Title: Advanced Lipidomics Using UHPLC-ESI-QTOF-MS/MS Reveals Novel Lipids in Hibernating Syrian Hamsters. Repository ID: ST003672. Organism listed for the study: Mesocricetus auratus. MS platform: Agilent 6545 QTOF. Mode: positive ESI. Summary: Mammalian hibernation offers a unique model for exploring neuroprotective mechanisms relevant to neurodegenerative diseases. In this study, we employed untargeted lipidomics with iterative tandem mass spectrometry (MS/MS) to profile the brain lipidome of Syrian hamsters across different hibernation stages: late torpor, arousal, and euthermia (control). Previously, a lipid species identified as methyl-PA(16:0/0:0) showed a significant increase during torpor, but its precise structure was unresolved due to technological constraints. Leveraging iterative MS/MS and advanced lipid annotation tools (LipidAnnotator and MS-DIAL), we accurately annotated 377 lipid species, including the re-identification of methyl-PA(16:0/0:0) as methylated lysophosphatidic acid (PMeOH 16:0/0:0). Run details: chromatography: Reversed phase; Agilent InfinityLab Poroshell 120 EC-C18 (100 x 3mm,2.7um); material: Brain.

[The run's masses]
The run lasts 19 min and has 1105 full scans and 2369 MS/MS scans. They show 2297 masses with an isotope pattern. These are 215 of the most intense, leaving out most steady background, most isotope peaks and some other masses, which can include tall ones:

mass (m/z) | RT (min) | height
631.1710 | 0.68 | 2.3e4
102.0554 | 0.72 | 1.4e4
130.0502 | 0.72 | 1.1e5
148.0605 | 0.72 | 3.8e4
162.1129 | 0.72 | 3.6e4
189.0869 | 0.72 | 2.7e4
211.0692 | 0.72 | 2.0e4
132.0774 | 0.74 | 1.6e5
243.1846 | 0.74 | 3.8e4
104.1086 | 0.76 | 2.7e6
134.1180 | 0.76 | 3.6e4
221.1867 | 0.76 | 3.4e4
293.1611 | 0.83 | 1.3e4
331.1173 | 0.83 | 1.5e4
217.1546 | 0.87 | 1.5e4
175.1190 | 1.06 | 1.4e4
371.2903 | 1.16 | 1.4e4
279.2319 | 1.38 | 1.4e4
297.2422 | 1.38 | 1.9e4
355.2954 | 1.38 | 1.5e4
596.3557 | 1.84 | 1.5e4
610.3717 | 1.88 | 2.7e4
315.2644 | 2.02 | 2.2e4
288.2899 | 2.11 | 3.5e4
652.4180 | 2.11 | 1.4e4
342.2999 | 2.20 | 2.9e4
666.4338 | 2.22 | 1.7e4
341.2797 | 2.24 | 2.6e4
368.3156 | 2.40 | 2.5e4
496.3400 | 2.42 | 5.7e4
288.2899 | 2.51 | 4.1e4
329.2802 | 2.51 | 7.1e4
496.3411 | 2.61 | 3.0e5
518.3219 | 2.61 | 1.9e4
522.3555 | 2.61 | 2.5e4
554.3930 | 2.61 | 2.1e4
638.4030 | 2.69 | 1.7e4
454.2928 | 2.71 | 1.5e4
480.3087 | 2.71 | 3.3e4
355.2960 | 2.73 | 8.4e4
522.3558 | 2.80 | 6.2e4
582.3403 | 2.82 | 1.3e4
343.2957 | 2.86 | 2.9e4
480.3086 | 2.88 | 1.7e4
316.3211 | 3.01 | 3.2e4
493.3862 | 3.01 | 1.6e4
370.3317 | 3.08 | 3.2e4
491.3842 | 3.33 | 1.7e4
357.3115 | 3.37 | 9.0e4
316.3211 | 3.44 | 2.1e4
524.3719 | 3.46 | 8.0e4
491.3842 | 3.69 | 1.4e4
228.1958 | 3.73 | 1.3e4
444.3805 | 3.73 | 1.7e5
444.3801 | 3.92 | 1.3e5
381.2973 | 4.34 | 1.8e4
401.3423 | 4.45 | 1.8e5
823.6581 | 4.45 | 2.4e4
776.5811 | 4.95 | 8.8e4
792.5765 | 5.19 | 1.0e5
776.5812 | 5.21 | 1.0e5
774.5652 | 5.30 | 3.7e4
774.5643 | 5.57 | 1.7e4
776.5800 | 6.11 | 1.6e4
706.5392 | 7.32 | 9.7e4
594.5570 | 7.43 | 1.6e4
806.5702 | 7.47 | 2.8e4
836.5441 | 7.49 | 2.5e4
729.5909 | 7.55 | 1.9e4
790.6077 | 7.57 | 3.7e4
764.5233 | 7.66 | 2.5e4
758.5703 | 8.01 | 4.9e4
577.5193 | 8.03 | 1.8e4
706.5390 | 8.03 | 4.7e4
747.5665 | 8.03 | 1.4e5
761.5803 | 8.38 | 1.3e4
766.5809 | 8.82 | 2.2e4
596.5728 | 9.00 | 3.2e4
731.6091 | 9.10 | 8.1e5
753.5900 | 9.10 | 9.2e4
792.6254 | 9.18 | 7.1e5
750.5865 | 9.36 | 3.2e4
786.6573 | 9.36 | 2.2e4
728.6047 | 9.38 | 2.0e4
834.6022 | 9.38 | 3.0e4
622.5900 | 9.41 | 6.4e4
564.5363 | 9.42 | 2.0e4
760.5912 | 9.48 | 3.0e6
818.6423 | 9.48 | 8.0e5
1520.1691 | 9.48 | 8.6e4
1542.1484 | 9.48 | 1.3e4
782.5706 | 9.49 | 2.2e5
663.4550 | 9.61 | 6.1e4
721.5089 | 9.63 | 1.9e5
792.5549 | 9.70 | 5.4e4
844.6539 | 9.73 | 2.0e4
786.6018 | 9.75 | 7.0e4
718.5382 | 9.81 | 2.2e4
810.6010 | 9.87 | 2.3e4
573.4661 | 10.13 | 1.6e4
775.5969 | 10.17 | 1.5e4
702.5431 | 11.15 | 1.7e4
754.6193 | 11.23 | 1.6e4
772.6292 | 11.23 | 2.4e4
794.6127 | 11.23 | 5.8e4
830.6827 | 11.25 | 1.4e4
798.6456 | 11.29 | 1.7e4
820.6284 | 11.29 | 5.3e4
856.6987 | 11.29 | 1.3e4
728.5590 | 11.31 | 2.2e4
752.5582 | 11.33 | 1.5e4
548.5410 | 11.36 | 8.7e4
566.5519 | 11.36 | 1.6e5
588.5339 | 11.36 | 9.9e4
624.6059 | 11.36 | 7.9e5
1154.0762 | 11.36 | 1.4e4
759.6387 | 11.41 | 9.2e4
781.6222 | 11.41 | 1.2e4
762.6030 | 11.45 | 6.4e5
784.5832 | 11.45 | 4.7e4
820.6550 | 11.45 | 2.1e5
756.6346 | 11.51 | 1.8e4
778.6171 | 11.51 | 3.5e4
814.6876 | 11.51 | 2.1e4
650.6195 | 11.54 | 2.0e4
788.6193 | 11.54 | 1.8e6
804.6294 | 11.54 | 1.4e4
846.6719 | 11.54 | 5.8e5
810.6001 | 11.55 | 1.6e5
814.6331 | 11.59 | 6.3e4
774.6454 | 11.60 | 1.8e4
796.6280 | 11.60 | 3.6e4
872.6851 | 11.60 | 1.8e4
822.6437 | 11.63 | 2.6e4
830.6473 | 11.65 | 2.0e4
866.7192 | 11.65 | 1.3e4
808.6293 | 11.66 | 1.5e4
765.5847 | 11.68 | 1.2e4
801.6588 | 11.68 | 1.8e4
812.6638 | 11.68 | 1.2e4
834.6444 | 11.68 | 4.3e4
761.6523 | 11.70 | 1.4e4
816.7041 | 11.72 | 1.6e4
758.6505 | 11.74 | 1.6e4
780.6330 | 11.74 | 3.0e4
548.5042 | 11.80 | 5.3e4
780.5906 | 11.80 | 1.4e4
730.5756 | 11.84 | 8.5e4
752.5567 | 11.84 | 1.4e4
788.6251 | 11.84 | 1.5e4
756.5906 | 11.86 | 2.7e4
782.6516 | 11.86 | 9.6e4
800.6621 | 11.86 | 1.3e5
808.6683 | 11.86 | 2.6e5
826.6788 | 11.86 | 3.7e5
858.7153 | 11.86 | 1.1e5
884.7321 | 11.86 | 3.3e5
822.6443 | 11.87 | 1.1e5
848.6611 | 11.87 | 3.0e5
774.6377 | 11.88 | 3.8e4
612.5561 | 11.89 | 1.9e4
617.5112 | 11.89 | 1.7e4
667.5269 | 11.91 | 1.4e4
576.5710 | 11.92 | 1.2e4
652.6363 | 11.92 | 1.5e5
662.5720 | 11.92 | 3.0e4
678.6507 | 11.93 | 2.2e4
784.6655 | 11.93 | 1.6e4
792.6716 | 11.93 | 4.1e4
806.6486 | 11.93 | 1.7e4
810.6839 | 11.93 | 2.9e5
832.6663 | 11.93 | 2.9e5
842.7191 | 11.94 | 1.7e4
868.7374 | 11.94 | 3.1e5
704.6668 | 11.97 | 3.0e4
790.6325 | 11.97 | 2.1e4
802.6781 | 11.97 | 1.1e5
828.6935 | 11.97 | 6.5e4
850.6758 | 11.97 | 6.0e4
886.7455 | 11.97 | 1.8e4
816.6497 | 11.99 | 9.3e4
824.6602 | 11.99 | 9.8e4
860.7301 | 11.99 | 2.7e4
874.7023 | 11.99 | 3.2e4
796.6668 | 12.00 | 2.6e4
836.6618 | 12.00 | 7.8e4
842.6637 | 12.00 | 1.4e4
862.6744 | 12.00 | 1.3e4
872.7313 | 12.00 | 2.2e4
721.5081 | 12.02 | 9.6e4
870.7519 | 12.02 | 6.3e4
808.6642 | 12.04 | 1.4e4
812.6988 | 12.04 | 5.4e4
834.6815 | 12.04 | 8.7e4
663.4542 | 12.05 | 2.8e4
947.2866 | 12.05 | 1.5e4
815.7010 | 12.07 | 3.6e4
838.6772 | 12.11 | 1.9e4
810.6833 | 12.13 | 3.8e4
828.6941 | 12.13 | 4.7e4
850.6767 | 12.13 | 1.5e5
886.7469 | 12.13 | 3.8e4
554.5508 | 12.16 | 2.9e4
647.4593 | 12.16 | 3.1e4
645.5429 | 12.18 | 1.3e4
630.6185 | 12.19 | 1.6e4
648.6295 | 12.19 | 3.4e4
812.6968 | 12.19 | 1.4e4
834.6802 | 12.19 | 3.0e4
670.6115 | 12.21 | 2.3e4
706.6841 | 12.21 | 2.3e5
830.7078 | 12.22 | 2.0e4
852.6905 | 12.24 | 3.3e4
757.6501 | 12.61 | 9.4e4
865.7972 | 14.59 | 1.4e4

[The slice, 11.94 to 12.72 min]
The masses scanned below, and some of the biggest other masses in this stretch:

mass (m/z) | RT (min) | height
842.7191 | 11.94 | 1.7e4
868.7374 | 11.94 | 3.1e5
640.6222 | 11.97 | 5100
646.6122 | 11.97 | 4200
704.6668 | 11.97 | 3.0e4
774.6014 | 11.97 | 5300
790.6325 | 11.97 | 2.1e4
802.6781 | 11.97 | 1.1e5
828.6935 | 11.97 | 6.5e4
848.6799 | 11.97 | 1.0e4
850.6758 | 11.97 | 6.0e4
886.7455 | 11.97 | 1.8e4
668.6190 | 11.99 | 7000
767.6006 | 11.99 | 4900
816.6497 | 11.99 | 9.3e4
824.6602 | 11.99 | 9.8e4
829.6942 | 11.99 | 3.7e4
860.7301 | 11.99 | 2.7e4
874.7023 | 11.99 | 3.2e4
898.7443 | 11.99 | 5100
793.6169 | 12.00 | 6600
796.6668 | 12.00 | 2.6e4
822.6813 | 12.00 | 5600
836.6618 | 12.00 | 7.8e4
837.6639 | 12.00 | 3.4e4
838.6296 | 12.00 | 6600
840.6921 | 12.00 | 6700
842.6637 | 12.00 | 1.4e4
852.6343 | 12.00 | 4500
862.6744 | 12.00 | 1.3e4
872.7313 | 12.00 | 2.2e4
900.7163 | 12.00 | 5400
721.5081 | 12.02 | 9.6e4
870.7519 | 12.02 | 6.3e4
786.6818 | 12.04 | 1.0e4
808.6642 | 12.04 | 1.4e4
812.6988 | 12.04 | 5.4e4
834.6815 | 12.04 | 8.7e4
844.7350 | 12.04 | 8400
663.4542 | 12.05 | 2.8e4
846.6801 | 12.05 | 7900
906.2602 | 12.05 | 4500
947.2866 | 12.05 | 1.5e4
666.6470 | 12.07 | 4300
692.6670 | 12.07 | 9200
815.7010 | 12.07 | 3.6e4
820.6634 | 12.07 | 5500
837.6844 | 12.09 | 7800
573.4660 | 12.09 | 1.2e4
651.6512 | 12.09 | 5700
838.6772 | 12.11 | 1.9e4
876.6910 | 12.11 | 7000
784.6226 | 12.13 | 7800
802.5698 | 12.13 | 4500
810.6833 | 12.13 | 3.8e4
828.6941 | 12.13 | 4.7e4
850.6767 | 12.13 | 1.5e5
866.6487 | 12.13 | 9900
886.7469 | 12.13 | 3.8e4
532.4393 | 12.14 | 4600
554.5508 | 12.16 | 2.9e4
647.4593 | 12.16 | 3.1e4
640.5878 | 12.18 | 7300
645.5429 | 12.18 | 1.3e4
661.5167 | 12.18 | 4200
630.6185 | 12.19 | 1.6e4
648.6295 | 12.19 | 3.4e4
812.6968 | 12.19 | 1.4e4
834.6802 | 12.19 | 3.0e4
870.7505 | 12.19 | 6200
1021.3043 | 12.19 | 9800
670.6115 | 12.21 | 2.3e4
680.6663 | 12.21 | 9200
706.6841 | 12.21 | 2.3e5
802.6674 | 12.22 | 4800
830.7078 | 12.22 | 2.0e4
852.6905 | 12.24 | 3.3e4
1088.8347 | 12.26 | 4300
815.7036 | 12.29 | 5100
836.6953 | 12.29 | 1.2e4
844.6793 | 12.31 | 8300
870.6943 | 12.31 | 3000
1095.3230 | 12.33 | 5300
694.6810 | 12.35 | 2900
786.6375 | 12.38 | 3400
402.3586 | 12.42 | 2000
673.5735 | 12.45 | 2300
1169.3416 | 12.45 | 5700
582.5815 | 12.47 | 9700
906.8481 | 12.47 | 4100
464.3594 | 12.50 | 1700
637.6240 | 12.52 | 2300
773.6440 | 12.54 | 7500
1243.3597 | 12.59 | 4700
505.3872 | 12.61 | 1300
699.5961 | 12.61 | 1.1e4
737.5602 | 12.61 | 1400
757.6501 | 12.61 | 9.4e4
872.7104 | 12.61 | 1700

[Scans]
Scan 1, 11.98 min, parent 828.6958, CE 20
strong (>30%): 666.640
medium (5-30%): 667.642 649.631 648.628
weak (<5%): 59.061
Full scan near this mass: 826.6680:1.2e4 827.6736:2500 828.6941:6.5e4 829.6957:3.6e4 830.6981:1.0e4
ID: Lipid HexCer 42:0;O4 (C48H95NO10, [M+H-H2O]+); chains and positions are not fixed.
Assigned peaks: 648.628 = C42H82NO3+ loss of C6H12O6; 666.640 = C42H84NO4+ loss of C6H10O5

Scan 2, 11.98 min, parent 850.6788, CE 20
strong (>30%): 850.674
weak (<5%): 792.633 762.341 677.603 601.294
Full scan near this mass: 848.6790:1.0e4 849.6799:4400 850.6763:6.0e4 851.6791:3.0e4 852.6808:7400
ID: Composition C48H93NNaO9+; not identified further. This ion alone may not settle the call.
Assigned peaks: 677.603 = C41H82NaO5+ loss of C7H11NO4; 850.674 = C48H93NNaO9+ (precursor)

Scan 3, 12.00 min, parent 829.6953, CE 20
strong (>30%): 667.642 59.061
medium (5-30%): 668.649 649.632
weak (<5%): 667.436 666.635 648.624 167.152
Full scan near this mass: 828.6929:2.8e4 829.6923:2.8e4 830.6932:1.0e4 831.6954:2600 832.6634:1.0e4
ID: Composition C48H94NO9+; not identified further. What was isolated is the M+1 isotope of that ion.

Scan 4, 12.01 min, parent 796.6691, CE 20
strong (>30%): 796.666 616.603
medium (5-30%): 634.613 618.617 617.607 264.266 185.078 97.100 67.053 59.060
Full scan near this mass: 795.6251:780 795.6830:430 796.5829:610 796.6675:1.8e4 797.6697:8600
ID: Best ion formula, uncertain: C47H90NO8+. Likely class: Sphingolipids.
Assigned peaks: 616.603 = C41H78NO2+ loss of C6H12O6; 618.617 = C41H80NO2+ loss of C6H10O6; 634.613 = C41H80NO3+ loss of C6H10O5; 796.666 = C47H90NO8+ (precursor)

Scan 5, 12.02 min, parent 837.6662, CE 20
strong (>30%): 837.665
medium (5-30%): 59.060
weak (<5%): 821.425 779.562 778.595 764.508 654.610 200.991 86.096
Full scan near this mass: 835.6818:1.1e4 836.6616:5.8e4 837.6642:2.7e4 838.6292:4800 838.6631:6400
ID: Probably SM 42:2;O2, C47H93N2O6P, as [M+Na]+. What was isolated is the M+2 isotope of that ion.

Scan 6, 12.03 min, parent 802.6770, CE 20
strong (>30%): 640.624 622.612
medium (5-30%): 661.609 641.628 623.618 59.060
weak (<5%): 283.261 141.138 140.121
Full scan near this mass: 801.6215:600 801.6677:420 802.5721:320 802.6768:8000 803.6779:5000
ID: Losses from the precursor: C6H12O6 to 622.612. Low-mass fragments fit 59.060 C2H7N2+.

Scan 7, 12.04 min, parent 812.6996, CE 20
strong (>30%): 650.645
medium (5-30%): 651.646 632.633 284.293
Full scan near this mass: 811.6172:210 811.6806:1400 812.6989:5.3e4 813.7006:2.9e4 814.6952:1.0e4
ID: Likely formula C48H93NO8 ([M+H]+, ion C48H94NO8+). Likely class: Sphingolipids.
Assigned peaks: 284.293 = C18H38NO+; 632.633 = C42H82NO2+ loss of C6H12O6; 650.645 = C42H84NO3+ loss of C6H10O5

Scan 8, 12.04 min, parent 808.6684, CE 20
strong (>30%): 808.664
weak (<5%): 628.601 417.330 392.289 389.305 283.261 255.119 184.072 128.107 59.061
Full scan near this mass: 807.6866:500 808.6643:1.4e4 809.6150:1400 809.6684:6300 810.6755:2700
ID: Losses from the precursor: C6H12O6 to 628.601. Low-mass fragments fit 128.107 C7H14NO+.

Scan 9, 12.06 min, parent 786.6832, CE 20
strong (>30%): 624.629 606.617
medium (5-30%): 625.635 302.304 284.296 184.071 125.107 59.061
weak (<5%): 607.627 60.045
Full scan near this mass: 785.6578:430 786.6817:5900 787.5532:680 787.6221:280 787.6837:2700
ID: Probably HexCer 40:0;O2, C46H91NO8, as [M+H]+.
Assigned peaks: 60.045 = C2H6NO+; 606.617 = C40H80NO2+ loss of C6H12O6; 624.629 = C40H82NO3+ loss of C6H10O5

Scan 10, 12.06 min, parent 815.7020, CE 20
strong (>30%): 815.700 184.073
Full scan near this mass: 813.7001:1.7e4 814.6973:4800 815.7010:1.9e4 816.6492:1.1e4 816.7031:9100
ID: Tentatively the lipid SM 42:1;O2 (C47H95N2O6P, [M+H]+). This ion alone may not settle the call.
Assigned peaks: 184.073 = C5H15NO4P+; 815.700 = C47H96N2O6P+ (precursor)

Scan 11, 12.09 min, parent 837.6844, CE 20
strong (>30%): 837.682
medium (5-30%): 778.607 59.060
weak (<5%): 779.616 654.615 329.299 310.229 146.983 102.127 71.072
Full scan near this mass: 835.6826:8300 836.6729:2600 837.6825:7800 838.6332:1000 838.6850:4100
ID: Likely formula C47H95N2O6P ([M+Na]+, ion C47H95N2NaO6P+).
Assigned peaks: 59.060 = C2H7N2+; 146.983 = C2H5NaO4P+; 654.615 = C42H81NNaO2+ loss of C5H14NO4P; 778.607 = C44H86NNaO6P+ loss of C3H9N; 837.682 = C47H95N2NaO6P+ (precursor)

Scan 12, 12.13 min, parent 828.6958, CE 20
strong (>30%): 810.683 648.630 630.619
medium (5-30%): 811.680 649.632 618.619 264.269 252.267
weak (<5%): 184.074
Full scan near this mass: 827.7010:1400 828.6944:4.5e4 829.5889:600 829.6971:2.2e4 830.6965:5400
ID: Likely formula C48H93NO9 ([M+H]+, ion C48H94NO9+). Likely class: Sphingolipids.
Assigned peaks: 264.269 = C18H34N+; 618.619 = C41H80NO2+; 630.619 = C42H80NO2+ loss of C6H14O7; 648.630 = C42H82NO3+ loss of C6H12O6; 810.683 = C48H92NO8+ loss of H2O

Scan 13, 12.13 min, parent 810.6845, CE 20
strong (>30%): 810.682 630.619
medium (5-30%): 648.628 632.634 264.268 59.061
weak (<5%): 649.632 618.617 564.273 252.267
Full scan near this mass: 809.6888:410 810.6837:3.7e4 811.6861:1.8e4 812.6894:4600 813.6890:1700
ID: Elutes with scan 12, and the two masses fit one molecule, C48H93NO9, as [M+H]+ there and [M+H-H2O]+ here. Going by this scan only: Level 3: HexCer 18:1;O2/24:1 | C48H91NO8 | [M+H]+.
Assigned peaks: 264.268 = C18H34N+; 618.617 = C41H80NO2+ loss of C7H12O6; 630.619 = C42H80NO2+ loss of C6H12O6; 632.634 = C42H82NO2+ loss of C6H10O6; 648.628 = C42H82NO3+ loss of C6H10O5; 810.682 = C48H92NO8+ (precursor)

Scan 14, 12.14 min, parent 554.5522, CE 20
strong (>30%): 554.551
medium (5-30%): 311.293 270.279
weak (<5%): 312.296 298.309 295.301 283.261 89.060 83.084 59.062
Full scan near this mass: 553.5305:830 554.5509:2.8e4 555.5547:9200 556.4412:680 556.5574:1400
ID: Low-mass fragments fit 89.060 C4H9O2+. Commonly read as 89.060 (polyethylene glycol unit), though other structures fit.

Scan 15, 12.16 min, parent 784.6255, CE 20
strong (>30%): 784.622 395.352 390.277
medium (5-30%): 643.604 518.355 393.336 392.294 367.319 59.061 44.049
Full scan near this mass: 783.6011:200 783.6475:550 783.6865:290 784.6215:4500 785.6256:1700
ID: Likely formula C45H86NO7P ([M+H]+, ion C45H87NO7P+). Likely class: Glycerophospholipids.
Assigned peaks: 44.049 = C2H6N+; 390.277 = C20H41NO4P+; 392.294 = C27H38NO+; 393.336 = C25H45O3+; 395.352 = C25H47O3+; 643.604 = C43H79O3+ loss of C2H8NO4P; 784.622 = C45H87NO7P+ (precursor)

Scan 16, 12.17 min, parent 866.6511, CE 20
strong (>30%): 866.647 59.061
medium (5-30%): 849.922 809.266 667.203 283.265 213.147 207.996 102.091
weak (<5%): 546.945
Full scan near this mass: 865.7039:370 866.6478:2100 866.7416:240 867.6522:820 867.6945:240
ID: Appears at about the same time as scan 12, and the two masses fit one molecule, C48H93NO9, as [M+H]+ there and [M+K]+ here. So this ion is probably C48H93KNO9+.

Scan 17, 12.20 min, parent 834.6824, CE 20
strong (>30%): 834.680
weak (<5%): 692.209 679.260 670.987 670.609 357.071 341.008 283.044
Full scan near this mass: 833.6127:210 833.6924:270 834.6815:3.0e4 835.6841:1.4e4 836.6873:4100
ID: Composition C48H93NNaO8+; not identified further. This ion alone may not settle the call.

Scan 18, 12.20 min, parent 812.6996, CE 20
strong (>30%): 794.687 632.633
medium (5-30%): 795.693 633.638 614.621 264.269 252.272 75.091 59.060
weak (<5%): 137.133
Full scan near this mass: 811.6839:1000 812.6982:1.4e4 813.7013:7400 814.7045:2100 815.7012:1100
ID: Likely formula C48H93NO8 ([M+H]+, ion C48H94NO8+). Likely class: Sphingolipids.
Assigned peaks: 137.133 = C10H17+; 264.269 = C18H34N+; 614.621 = C42H80NO+ loss of C6H14O7; 632.633 = C42H82NO2+ loss of C6H12O6; 794.687 = C48H92NO7+ loss of H2O

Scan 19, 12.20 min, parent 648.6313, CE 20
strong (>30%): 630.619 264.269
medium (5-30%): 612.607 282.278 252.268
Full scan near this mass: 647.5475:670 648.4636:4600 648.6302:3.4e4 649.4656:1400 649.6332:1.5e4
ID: The fragments point to ceramide: Cer 18:1;O2/24:1, C42H81NO3, [M+H]+.
Assigned peaks: 252.268 = C17H34N+; 264.269 = C18H34N+; 282.278 = C18H36NO+; 612.607 = C42H78NO+ loss of 2 H2O; 630.619 = C42H80NO2+ loss of H2O

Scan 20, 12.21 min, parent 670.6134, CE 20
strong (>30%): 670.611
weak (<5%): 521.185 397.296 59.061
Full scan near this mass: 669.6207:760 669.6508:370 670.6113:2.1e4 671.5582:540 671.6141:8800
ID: Comes out with scan 19, and the two masses fit one molecule, C42H81NO3, as [M+H]+ there and [M+Na]+ here. That would make the ion C42H81NNaO3+.

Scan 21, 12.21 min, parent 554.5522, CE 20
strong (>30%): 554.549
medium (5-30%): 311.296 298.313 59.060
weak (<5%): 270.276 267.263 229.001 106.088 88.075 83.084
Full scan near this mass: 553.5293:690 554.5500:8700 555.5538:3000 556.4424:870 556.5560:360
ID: Best ion formula, uncertain: C35H72NO3+.

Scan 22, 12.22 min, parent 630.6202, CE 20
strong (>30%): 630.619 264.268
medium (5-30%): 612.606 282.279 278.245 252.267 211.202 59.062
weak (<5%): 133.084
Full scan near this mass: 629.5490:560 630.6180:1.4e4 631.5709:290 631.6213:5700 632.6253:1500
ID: Elutes with scan 19, and the two masses fit one molecule, C42H81NO3, as [M+H]+ there and [M+H-H2O]+ here. That would make the ion C42H80NO2+.
Assigned peaks: 264.268 = C18H34N+; 282.279 = C18H36NO+; 612.606 = C42H78NO+ loss of H2O; 630.619 = C42H80NO2+ (precursor)

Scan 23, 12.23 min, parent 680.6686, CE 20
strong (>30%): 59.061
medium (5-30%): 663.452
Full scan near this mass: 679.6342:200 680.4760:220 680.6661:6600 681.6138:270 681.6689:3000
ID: Tentative formulas, best first: C42H86N3O3+ 0.34. Low-mass fragments fit 59.061 C2H7N2+.

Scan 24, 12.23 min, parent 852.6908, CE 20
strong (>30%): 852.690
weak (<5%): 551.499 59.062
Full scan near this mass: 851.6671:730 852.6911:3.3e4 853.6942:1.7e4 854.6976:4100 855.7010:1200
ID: Composition C48H95NNaO9+; not identified further. This ion alone may not settle the call.

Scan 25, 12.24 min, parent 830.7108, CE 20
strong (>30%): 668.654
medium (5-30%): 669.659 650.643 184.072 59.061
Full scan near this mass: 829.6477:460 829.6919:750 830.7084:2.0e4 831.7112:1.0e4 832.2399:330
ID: Likely formula C48H95NO9 ([M+H]+, ion C48H96NO9+). Likely class: Sphingolipids.
Assigned peaks: 650.643 = C42H84NO3+ loss of C6H12O6; 668.654 = C42H86NO4+ loss of C6H10O5

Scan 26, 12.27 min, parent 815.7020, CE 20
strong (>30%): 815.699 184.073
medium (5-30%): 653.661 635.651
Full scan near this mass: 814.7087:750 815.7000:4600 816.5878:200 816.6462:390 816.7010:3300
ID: SM 42:1;O2, C47H95N2O6P, [M+H]+; sphingomyelin by its class-specific fragments.
Assigned peaks: 184.073 = C5H15NO4P+; 635.651 = C46H83+; 653.661 = C46H85O+; 815.699 = C47H96N2O6P+ (precursor)

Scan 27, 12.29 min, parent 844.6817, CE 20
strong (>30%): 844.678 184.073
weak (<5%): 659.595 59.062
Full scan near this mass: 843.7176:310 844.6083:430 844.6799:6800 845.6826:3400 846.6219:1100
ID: Fragments are those of a phosphatidylcholine. Mass fits PC 40:1, C48H94NO8P, as [M+H]+. Sum composition; the individual chains are not resolved.
Assigned peaks: 184.073 = C5H15NO4P+; 659.595 = C43H79O4+; 844.678 = C48H95NO8P+ (precursor)

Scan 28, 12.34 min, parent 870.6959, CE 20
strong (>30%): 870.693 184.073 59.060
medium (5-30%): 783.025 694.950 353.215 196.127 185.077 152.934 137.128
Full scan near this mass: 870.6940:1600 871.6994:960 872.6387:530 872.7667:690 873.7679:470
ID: phosphatidylcholine; PC 42:2; C50H96NO8P; [M+H]+.
Assigned peaks: 184.073 = C5H15NO4P+; 870.693 = C50H97NO8P+ (precursor)

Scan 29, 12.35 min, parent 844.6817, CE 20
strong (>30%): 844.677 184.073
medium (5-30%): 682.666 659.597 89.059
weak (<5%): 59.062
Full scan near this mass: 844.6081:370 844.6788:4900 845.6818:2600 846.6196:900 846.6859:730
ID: Fragments are those of a phosphatidylcholine. Mass fits PC 40:1, C48H94NO8P, as [M+H]+. Only the total of carbons and double bonds is known.
Assigned peaks: 184.073 = C5H15NO4P+; 659.597 = C43H79O4+; 844.677 = C48H95NO8P+ (precursor)

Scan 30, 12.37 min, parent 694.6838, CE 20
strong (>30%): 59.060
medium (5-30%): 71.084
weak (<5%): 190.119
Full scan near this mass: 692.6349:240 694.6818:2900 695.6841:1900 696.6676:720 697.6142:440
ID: Tentative formulas, best first: C43H88N3O3+ 0.29. Low-mass fragments fit 59.060 C2H7N2+.

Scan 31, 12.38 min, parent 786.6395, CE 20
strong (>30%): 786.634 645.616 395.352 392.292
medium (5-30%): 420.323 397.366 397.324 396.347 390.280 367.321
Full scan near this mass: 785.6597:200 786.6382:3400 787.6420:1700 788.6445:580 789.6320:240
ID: Tentatively the lipid PE O-40:2 (C45H88NO7P, [M+H]+).
Assigned peaks: 367.321 = C23H43O3+; 390.280 = C27H36NO+; 392.292 = C20H43NO4P+; 395.352 = C25H47O3+; 396.347 = C24H46NO3+; 397.366 = C25H49O3+; 420.323 = C22H47NO4P+; 645.616 = C43H81O3+ loss of C2H8NO4P; 786.634 = C45H89NO7P+ (precursor)

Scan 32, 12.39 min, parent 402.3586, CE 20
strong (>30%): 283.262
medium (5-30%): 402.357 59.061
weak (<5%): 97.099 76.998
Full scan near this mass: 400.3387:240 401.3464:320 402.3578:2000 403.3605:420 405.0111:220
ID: Best ion formula, uncertain: C23H48NO4+. A better scan would help confirm this.
Assigned peaks: 283.262 = C18H35O2+ loss of C5H13NO2; 402.357 = C23H48NO4+ (precursor)

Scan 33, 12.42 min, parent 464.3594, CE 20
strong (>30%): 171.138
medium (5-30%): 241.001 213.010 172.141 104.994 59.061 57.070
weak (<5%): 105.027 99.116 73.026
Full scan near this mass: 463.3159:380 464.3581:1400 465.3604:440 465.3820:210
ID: [M+NH4]+ of C24H46O7; best candidate, uncertain: Tetraethylene glycol di(2-ethylhexanoate), CCCCC(CC)C(=O)OCCOCCOCCOCCOC(=O)C(CC)CCCC.
Assigned peaks: 57.070 = C4H9+; 99.116 = C7H15+; 171.138 = C10H19O2+
Candidates for C24H46O7 [M+NH4]+, with the chance of each: Tetraethylene glycol di(2-ethylhexanoate), CCCCC(CC)C(=O)OCCOCCOCCOCCOC(=O)C(CC)CCCC 0.65; 2-[2-[2-(2-octanoyloxyethoxy)ethoxy]ethoxy]ethyl octanoate, CCCCCCCC(=O)OCCOCCOCCOCCOC(=O)CCCCCCC 0.04; CCCCCCCC(=O)OCCOCCOCCOCCOC(=O)C(CC)CCCC 0.03; none of these 0.28

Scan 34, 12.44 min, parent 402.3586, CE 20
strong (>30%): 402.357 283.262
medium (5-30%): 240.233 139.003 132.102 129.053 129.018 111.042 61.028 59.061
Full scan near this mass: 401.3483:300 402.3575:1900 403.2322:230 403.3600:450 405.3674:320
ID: Best ion formula, uncertain: C23H48NO4+.
Assigned peaks: 61.028 = C2H5O2+; 132.102 = C6H14NO2+; 283.262 = C18H35O2+ loss of C5H13NO2; 402.357 = C23H48NO4+ (precursor)

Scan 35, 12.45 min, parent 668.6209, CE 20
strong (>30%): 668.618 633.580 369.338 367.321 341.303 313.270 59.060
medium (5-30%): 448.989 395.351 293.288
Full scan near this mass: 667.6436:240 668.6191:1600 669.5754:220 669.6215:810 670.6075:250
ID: Composition C41H82NO5+; not identified further.

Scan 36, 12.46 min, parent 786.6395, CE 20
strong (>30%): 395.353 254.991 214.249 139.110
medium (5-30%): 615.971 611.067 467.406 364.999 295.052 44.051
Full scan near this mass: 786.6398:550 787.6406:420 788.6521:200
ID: Best ion formula, uncertain: C45H89NO7P+.

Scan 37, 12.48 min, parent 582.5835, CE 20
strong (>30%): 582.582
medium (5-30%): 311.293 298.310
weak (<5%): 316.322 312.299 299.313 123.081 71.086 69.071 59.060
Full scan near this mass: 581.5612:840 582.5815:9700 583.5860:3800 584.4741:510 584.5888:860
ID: Low-mass fragments fit 59.060 C2H7N2+.

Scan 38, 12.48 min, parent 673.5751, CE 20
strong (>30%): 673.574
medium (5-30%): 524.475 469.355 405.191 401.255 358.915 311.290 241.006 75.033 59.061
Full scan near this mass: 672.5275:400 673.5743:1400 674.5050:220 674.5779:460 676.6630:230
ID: Composition C41H78NaO5+; not identified further. This ion alone may not settle the call.

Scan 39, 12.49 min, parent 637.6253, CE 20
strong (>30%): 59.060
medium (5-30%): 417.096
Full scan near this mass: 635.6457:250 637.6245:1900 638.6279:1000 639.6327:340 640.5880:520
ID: Tentative formulas, best first: C40H81N2O3+ 0.64. Top candidate: [M+H]+ of C40H80N2O3. Low-mass fragments fit 59.060 C2H7N2+.

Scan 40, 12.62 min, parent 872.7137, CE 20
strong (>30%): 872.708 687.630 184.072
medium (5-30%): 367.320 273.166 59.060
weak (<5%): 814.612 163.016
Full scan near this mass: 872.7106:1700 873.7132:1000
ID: Level 3: PC 42:1 | C50H98NO8P | [M+H]+.
Assigned peaks: 184.072 = C5H15NO4P+; 367.320 = C23H43O3+; 687.630 = C45H83O4+; 872.708 = C50H99NO8P+ (precursor)

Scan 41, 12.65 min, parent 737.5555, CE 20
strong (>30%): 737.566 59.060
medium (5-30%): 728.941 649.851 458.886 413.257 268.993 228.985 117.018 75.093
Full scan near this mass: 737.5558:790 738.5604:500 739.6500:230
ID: Low-mass fragments fit 117.018 C4H5O4+, 59.060 C2H7N2+.

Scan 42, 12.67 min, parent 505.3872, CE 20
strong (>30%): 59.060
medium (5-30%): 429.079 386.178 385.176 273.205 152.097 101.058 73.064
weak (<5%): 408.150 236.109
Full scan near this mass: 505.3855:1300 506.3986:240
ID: Best ion formula, uncertain: C26H53N2O7+. This ion alone may not settle the call.
Assigned peaks: 59.060 = C2H7N2+; 73.064 = C4H9O+; 273.205 = C15H29O4+

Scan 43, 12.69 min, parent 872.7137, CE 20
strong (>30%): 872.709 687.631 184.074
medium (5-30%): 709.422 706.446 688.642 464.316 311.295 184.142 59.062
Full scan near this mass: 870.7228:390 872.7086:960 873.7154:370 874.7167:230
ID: Level 3: PC 42:1 | C50H98NO8P | [M+H]+. Sum composition; the individual chains are not resolved.
Assigned peaks: 184.074 = C5H15NO4P+; 311.295 = C20H39O2+; 687.631 = C48H81NO+•; 872.709 = C50H99NO8P+ (precursor)

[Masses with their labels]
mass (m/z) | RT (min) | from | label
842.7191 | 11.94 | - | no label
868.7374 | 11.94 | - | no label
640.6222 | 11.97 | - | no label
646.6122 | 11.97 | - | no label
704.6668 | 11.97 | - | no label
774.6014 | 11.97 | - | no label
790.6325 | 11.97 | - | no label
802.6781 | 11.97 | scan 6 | no label
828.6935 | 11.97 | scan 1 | HexCer 42:0;O4, C48H95NO10 [M+H-H2O]+
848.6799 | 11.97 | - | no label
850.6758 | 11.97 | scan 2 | probably C48H93NNaO9+
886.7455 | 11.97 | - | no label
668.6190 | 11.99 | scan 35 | probably C41H82NO5+
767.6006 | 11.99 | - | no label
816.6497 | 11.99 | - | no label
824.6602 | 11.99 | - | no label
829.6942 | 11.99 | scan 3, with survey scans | probably an isotope peak of 828.6935
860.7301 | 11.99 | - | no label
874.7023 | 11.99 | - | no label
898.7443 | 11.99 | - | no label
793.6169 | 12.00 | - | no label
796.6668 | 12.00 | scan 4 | tentatively C47H90NO8+
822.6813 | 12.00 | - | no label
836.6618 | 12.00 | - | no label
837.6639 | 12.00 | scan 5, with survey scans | probably an isotope peak of 836.6618
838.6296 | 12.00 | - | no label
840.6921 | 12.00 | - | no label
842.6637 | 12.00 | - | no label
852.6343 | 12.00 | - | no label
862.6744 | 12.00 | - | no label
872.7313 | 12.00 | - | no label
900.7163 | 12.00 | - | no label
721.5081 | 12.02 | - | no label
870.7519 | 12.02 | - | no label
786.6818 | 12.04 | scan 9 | likely HexCer 40:0;O2, C46H91NO8 [M+H]+
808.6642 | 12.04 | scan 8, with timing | probably [M+Na]+ of the molecule that gives 786.6818 (likely HexCer 40:0;O2)
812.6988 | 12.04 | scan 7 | probably C48H93NO8 [M+H]+
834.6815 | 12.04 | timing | probably [M+Na]+ of the molecule that gives 812.6988 (C48H93NO8)
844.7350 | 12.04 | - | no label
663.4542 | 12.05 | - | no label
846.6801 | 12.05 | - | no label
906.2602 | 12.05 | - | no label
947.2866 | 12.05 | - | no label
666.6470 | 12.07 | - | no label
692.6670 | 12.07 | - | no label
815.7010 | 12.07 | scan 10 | tentatively SM 42:1;O2, C47H95N2O6P [M+H]+
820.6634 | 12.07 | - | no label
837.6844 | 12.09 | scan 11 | probably C47H95N2O6P [M+Na]+
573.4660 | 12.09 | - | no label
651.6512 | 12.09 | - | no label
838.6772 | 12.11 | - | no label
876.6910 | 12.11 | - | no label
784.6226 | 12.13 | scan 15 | probably C45H86NO7P [M+H]+
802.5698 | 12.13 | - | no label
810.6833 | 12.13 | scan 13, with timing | HexCer 18:1;O2/24:1, C48H91NO8 [M+H]+, though it may just be [M+H-H2O]+ of the molecule that gives 828.6941 (C48H93NO9)
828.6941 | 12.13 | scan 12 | probably C48H93NO9 [M+H]+
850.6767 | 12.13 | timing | probably [M+Na]+ of the molecule that gives 828.6941 (C48H93NO9)
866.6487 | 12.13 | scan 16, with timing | probably [M+K]+ of the molecule that gives 828.6941 (C48H93NO9)
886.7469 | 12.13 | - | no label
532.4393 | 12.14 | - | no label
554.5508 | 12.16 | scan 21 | tentatively C35H72NO3+
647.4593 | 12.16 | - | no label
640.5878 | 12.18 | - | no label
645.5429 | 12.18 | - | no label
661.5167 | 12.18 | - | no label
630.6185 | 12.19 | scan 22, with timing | probably [M+H-H2O]+ of the molecule that gives 648.6295 (Cer 18:1;O2/24:1)
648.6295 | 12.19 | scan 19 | Cer 18:1;O2/24:1, C42H81NO3 [M+H]+
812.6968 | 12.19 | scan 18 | probably C48H93NO8 [M+H]+
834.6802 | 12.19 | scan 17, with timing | probably [M+Na]+ of the molecule that gives 812.6968 (C48H93NO8)
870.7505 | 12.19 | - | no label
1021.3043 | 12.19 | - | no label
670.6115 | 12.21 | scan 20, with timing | probably [M+Na]+ of the molecule that gives 648.6295 (Cer 18:1;O2/24:1)
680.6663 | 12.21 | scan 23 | no label
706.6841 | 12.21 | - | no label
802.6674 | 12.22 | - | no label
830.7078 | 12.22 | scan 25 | probably C48H95NO9 [M+H]+
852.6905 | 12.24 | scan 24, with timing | probably [M+Na]+ of the molecule that gives 830.7078 (C48H95NO9)
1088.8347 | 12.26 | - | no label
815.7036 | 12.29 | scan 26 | SM 42:1;O2, C47H95N2O6P [M+H]+
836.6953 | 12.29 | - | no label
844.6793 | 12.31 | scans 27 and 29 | PC 40:1, C48H94NO8P [M+H]+
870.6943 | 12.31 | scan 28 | PC 42:2, C50H96NO8P [M+H]+
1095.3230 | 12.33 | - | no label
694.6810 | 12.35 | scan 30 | no label
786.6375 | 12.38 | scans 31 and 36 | tentatively PE O-40:2, C45H88NO7P [M+H]+
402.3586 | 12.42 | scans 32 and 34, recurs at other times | tentatively C23H48NO4+ (perhaps background, or a peak's tail)
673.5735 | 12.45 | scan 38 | probably C41H78NaO5+
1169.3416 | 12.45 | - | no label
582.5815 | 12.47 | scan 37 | no label
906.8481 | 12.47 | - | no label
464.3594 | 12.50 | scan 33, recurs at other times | tentatively Tetraethylene glycol di(2-ethylhexanoate), C24H46O7 [M+NH4]+, usually a lab contaminant (perhaps background, or a peak's tail)
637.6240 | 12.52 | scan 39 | no label
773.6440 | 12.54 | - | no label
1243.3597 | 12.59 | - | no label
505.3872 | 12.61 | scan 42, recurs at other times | tentatively C26H53N2O7+ (perhaps background, or a peak's tail)
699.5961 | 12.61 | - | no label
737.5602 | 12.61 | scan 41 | no label
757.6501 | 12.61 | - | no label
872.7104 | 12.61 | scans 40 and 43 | PC 42:1, C50H98NO8P [M+H]+

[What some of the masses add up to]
- At 12.04 min, 2 masses probably come from one molecule, likely HexCer 40:0;O2 (C46H91NO8): 786.6818 [M+H]+ and 808.6642 [M+Na]+.
- At 12.04 min, 2 masses probably come from one molecule, C48H93NO8: 812.6988 [M+H]+ and 834.6815 [M+Na]+.
- At 12.13 min, 3 masses probably come from one molecule, C48H93NO9: 828.6941 [M+H]+, 850.6767 [M+Na]+ and 866.6487 [M+K]+.
- At 12.19 min, 3 masses probably come from one molecule, Cer 18:1;O2/24:1 (C42H81NO3): 648.6295 [M+H]+, 670.6115 [M+Na]+ and 630.6185 [M+H-H2O]+.
- At 12.19 min, 2 masses probably come from one molecule, C48H93NO8: 812.6968 [M+H]+ and 834.6802 [M+Na]+.
- At 12.22 min, 2 masses probably come from one molecule, C48H95NO9: 830.7078 [M+H]+ and 852.6905 [M+Na]+.